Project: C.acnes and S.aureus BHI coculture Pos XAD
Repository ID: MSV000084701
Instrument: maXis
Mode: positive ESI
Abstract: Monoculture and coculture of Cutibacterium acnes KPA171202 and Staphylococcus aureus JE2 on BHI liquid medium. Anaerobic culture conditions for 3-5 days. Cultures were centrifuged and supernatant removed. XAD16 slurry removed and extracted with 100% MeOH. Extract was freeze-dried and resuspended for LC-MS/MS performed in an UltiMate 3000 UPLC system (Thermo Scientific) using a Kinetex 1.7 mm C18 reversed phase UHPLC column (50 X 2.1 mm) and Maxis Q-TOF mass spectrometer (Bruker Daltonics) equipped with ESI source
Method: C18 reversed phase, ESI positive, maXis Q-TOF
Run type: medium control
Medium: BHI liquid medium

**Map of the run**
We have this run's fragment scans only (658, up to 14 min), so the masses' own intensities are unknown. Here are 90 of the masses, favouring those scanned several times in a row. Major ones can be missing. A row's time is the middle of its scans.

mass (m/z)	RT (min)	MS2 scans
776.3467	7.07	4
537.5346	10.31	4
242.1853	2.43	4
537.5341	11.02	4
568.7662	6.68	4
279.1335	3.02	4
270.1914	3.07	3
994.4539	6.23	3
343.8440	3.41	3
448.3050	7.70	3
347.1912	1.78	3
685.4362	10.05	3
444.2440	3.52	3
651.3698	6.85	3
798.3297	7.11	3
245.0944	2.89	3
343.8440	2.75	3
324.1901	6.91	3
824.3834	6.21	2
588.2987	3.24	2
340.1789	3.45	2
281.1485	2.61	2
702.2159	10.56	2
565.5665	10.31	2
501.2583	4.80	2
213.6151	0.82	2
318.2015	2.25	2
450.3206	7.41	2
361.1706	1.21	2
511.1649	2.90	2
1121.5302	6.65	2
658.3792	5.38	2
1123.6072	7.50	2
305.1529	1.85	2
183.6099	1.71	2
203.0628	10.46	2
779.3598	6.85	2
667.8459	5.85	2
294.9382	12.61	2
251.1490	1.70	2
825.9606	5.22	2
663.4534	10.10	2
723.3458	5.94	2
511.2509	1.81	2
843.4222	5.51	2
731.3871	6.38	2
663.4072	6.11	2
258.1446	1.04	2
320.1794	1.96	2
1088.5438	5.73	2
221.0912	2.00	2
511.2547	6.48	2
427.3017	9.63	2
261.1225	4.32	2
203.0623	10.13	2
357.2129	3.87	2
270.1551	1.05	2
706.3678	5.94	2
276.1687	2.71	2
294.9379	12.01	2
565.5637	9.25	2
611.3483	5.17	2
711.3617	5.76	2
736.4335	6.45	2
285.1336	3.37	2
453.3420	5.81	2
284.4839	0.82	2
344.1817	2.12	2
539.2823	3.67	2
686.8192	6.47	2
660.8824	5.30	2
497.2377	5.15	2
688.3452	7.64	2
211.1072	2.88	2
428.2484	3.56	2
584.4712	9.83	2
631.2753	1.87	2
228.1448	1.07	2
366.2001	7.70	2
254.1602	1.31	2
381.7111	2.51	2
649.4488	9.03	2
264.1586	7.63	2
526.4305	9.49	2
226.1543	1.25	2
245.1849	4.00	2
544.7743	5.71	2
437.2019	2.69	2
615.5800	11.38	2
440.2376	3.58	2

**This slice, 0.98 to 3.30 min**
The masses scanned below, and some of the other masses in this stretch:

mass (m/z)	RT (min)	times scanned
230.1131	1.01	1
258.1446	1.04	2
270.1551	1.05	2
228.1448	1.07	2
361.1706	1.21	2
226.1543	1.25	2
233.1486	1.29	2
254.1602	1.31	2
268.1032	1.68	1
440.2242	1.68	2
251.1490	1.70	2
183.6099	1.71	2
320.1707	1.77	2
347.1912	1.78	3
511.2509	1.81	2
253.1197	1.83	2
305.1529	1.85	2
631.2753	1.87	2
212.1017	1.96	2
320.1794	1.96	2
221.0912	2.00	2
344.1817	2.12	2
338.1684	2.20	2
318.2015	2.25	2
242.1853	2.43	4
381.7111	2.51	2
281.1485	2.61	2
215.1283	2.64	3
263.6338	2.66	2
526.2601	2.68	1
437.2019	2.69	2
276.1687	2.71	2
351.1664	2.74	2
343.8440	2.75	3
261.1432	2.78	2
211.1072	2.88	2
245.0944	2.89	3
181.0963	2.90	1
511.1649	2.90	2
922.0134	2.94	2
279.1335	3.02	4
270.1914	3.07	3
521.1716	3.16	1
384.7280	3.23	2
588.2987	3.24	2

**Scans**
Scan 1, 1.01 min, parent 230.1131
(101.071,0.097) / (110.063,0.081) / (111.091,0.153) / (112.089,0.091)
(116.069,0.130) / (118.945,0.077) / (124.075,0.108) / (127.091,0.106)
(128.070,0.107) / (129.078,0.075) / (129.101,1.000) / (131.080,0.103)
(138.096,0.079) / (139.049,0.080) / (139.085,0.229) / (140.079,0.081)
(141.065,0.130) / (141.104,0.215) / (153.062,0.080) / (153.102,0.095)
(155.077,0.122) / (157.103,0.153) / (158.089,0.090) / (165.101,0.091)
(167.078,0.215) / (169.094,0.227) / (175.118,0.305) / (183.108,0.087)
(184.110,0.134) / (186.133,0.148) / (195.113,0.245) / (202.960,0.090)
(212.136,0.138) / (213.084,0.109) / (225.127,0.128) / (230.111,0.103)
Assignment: Ion formula probably C9H16N3O4+.

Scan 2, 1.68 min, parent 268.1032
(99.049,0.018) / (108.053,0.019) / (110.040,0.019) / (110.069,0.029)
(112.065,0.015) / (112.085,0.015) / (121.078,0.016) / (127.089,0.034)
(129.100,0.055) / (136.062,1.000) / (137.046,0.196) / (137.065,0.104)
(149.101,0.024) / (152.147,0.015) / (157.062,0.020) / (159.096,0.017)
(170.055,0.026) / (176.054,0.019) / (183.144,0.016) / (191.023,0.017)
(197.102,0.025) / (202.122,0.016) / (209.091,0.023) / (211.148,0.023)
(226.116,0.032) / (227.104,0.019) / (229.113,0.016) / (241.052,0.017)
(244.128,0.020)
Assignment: Likely Adenosine, Nc1ncnc2c1ncn2C1OC(CO)C(O)C1O (C10H13N5O4, [M+H]+). Class: Purine nucleosides.
Structure candidates for C10H13N5O4 [M+H]+, most likely first: Adenosine, Nc1ncnc2c1ncn2C1OC(CO)C(O)C1O, p=89%; something else, p=11%

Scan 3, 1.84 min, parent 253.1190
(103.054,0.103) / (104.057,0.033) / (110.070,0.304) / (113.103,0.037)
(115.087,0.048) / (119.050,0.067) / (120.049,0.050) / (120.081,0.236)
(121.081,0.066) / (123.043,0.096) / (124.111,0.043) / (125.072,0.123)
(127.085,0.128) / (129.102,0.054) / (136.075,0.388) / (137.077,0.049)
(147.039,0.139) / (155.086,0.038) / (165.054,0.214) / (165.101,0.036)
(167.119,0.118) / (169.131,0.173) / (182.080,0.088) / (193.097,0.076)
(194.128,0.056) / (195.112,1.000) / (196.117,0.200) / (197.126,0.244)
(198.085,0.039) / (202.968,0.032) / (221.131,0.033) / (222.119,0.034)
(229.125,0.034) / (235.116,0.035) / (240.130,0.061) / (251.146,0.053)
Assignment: Losses from the precursor: C3H2O3 to 167.119. Small ions: 120.081 C8H10N+, 103.054 C8H7+. Often a marker: 120.081 (phenylalanine immonium); isomers are possible.

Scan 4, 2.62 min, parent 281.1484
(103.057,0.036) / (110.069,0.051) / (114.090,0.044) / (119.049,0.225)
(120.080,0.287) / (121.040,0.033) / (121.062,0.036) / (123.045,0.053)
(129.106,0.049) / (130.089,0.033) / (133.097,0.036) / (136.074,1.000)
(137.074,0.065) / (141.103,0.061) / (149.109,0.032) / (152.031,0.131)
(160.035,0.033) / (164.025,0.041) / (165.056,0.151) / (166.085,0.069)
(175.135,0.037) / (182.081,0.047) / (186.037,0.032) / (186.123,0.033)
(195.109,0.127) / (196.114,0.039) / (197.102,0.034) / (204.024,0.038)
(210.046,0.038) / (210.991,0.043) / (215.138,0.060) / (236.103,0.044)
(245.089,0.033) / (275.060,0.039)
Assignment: Likely formula C14H20N2O4 ([M+H]+, ion C14H21N2O4+).

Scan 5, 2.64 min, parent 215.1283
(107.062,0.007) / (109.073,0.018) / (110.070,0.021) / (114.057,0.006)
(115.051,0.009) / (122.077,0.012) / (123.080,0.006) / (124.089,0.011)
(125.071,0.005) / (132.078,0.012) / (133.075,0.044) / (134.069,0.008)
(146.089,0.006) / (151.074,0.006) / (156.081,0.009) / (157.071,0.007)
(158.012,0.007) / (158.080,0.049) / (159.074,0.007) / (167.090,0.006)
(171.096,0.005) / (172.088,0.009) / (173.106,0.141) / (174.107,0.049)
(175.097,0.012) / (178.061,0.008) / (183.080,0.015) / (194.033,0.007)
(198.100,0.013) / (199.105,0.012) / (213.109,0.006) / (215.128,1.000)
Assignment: Likely formula C12H14N4 ([M+H]+, ion C12H15N4+). A better scan would help confirm this.

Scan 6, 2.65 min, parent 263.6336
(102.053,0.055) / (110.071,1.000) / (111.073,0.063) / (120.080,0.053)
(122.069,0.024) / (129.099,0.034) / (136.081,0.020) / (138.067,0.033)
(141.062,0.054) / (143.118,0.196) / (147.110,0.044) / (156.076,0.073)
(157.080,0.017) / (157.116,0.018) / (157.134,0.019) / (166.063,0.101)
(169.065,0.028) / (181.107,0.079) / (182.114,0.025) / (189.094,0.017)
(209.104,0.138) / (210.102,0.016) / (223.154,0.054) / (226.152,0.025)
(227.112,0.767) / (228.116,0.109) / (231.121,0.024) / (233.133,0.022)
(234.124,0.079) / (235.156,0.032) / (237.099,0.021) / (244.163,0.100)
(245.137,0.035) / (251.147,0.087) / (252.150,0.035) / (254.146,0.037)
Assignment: Unassigned.

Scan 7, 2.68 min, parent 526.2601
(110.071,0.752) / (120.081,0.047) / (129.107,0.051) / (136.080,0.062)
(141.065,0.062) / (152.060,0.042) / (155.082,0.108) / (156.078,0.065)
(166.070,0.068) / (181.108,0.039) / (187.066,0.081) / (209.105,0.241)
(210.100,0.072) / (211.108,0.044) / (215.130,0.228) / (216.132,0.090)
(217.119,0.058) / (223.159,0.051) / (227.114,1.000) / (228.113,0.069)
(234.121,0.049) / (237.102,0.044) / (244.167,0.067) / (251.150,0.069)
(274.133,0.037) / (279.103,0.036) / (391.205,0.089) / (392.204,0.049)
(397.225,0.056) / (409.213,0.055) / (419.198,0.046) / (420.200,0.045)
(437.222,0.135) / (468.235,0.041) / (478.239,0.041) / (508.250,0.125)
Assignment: Tentatively CC(C)CC(NC(=O)CNC(=O)C(N)CCC(=O)O)C(=O)NC(Cc1cnc[nH]1)C(=O)NC(C)C(=O)O or a related isomer (C22H35N7O8, [M+H]+). Class: Polypeptides. A better scan would help confirm this.
Structure candidates for C22H35N7O8 [M+H]+, most likely first: CC(C)CC(NC(=O)CNC(=O)C(N)CCC(=O)O)C(=O)NC(Cc1cnc[nH]1)C(=O)NC(C)C(=O)O, p=22%; CCC(C)C(NC(=O)CNC(=O)C(N)CCC(=O)O)C(=O)NC(Cc1cnc[nH]1)C(=O)NC(C)C(=O)O (in silico), p=3%; something else, p=75%

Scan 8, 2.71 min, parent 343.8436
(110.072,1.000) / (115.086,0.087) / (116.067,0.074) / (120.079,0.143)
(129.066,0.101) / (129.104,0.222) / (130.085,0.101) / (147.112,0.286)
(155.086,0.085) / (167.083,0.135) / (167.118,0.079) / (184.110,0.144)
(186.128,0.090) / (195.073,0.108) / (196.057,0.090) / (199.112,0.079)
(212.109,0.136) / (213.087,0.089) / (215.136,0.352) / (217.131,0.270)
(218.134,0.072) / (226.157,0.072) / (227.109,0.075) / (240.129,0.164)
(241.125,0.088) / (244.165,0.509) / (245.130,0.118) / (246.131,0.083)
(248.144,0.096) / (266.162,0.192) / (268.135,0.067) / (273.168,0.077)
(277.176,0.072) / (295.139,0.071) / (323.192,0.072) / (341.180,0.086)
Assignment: Small ions: 115.086 C5H11N2O+.

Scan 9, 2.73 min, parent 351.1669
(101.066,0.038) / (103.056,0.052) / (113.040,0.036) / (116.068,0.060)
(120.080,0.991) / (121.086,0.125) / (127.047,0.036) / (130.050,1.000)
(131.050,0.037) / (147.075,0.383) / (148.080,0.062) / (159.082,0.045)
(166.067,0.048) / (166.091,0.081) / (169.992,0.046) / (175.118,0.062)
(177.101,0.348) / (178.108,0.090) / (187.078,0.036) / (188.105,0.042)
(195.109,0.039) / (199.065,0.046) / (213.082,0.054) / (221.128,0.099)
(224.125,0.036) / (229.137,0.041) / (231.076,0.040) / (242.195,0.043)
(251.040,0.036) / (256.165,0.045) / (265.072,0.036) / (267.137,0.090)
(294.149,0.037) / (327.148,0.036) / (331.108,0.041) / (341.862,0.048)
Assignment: Tentatively Gly-Phe-Gln, NCC(=O)NC(Cc1ccccc1)C(=O)NC(CCC(N)=O)C(=O)O or a related isomer (C16H22N4O5, [M+H]+).

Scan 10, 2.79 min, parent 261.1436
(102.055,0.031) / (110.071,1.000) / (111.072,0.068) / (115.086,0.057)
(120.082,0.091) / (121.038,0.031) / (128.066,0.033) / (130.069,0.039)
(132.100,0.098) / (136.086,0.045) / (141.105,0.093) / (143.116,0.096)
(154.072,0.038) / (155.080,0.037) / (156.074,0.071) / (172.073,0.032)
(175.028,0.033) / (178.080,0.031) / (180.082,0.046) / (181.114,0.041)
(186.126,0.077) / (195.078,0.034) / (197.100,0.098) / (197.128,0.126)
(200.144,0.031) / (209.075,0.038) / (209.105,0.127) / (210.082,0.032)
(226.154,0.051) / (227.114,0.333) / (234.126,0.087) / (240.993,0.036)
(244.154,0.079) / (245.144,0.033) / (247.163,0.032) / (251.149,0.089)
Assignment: Ion formula probably C11H21N2O5+. A better scan would help confirm this. Some main peaks are unassigned, so the spectrum may be mixed.

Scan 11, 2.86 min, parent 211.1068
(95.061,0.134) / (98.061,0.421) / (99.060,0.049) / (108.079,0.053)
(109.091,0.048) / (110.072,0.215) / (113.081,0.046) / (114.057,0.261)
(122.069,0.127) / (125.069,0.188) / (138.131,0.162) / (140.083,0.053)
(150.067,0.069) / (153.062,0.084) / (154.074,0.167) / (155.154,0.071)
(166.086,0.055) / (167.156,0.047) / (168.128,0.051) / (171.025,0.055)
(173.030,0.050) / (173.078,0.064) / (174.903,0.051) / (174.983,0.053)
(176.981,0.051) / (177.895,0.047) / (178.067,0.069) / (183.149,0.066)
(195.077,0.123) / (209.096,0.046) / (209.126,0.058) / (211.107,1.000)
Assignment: Assigned product ions: 195.077 C9H11N2O3+, 98.061 C5H8NO+, 95.061 C5H7N2+. Likely formula C10H14N2O3 ([M+H]+, ion C10H15N2O3+).

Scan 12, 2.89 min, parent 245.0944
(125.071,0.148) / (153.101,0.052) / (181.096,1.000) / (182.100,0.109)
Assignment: Tentatively Cyclo(L-Pro-OMet), C[S+]([O-])CCC1NC(=O)C2CCCN2C1=O or a related isomer (C10H16N2O3S, [M+H]+). Class: Carboxylic acids and derivatives.

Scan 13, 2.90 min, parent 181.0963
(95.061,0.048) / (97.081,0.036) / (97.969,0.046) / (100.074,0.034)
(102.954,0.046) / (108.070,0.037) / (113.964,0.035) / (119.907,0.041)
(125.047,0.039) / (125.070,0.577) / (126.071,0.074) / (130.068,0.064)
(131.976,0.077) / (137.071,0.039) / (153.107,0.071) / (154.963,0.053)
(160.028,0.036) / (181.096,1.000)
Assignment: Ion formula probably C9H13N2O2+.

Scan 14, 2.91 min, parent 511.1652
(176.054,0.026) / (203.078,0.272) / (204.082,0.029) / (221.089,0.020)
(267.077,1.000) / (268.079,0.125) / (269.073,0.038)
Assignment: Elutes with scan 12, and together they fit one molecule, C10H16N2O3S, as [M+H]+ there and [2M+Na]+ here. The ion is then C20H32N4NaO6S2+.

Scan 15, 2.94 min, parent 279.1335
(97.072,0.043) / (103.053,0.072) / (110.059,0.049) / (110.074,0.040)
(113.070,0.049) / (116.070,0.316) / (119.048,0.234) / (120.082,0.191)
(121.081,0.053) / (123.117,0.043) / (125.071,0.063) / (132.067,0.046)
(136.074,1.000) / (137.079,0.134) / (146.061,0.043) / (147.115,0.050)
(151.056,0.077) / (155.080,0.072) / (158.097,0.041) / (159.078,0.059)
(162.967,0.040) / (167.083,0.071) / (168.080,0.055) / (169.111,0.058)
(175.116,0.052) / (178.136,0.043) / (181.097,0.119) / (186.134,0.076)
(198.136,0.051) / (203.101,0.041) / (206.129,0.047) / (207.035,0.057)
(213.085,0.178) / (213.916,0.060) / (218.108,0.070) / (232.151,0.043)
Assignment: The ion is C14H19N2O4+. A better scan would help confirm this.

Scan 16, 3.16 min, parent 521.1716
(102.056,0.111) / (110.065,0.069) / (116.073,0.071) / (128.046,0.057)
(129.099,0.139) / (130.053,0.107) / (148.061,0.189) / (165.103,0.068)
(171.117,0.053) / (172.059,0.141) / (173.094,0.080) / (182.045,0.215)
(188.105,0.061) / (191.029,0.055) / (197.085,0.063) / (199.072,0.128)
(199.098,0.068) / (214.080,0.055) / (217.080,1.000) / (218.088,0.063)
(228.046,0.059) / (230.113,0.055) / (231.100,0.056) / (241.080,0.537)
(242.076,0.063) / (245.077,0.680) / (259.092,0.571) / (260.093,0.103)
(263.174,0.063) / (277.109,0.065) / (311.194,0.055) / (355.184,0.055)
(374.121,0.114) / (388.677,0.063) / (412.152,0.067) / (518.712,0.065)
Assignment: Likely formula C19H28N4O13 ([M+H]+, ion C19H29N4O13+).
Structure candidates for C19H28N4O13 [M+H]+, most likely first: NC(CC(=O)O)C(=O)NC(CCC(=O)O)C(=O)NC(CCC(=O)O)C(=O)NC(CCC(=O)O)C(=O)O (in silico), p=9%; NC(CC(=O)O)C(=O)NC(CCC(=O)O)C(=O)NC(CCC(=O)NC(CCC(=O)O)C(=O)O)C(=O)O (in silico), p=3%; something else, p=88%

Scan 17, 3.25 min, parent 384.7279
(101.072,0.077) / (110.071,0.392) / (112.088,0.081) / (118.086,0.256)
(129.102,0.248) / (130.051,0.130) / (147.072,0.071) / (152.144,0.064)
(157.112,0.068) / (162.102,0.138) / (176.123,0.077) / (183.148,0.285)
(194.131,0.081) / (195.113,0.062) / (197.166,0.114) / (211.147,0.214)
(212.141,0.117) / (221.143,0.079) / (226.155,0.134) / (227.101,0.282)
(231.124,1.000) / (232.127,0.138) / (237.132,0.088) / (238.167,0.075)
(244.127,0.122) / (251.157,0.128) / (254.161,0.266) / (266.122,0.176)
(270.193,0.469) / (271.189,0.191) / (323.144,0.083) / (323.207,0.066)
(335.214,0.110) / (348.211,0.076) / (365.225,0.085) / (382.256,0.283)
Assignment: Small ions: 152.144 C10H18N+, 118.086 C5H12NO2+.

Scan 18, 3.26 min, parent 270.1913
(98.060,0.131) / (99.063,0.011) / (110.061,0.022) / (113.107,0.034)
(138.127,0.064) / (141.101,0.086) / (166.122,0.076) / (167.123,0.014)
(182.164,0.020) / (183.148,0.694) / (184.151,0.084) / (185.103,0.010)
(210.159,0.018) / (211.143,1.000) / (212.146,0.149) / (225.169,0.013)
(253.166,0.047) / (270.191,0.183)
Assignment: Tentatively cyclo(L-Leu-Arg), CC(C)CC1NC(=O)C(CCCNC(=N)N)NC1=O or a related isomer (C12H23N5O2, [M+H]+). Class: Carboxylic acids and derivatives.
Structure candidates for C12H23N5O2 [M+H]+, most likely first: cyclo(L-Leu-Arg), CC(C)CC1NC(=O)C(CCCNC(=N)N)NC1=O, p=36%; CCC(C)C1NC(=O)C(CCCNC(=N)N)NC1=O (in silico), p=8%; something else, p=56%

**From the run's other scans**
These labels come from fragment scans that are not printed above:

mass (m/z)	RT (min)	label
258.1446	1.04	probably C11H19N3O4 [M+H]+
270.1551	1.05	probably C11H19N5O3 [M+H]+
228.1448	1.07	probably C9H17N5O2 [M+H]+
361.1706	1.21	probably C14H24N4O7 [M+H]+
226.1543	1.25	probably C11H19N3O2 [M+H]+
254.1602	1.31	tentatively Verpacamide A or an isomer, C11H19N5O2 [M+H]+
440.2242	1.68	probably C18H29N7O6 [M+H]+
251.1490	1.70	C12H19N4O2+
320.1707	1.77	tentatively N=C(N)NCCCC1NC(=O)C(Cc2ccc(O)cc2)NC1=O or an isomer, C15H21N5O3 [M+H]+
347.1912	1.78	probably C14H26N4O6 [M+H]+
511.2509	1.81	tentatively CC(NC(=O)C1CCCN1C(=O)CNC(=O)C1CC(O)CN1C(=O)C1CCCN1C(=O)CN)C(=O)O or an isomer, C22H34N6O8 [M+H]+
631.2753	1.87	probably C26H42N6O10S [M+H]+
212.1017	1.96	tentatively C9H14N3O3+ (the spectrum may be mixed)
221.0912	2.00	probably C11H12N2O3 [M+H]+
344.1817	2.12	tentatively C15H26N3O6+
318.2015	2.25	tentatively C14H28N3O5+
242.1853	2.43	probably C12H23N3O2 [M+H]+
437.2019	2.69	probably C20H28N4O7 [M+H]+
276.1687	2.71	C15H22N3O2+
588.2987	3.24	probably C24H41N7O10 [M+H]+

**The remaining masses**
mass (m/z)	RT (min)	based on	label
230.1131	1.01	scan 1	tentatively C9H16N3O4+
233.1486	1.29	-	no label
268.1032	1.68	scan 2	likely Adenosine, C10H13N5O4 [M+H]+
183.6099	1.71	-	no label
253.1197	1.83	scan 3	no label
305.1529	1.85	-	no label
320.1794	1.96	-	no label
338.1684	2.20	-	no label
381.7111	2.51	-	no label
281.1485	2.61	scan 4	probably C14H20N2O4 [M+H]+
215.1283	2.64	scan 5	probably C12H14N4 [M+H]+
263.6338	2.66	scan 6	no label
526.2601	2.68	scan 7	tentatively CC(C)CC(NC(=O)CNC(=O)C(N)CCC(=O)O)C(=O)NC(Cc1cnc[nH]1)C(=O)NC(C)C(=O)O or an isomer, C22H35N7O8 [M+H]+
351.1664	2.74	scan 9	tentatively Gly-Phe-Gln or an isomer, C16H22N4O5 [M+H]+
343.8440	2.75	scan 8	no label
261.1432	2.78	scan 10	tentatively C11H21N2O5+ (the spectrum may be mixed)
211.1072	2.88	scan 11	probably C10H14N2O3 [M+H]+
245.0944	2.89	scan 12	tentatively Cyclo(L-Pro-OMet) or an isomer, C10H16N2O3S [M+H]+
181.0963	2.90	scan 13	tentatively C9H13N2O2+
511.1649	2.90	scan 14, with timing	probably [2M+Na]+ of the molecule that gives 245.0944 (tentatively Cyclo(L-Pro-OMet) or an isomer)
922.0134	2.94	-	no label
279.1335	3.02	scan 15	probably C14H19N2O4+
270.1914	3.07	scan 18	tentatively cyclo(L-Leu-Arg) or an isomer, C12H23N5O2 [M+H]+
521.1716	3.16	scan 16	probably C19H28N4O13 [M+H]+
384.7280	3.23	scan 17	no label

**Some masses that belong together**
- At 2.89 min, 2 masses probably come from one molecule, tentatively Cyclo(L-Pro-OMet) or an isomer (C10H16N2O3S): 245.0944 [M+H]+ and 511.1649 [2M+Na]+.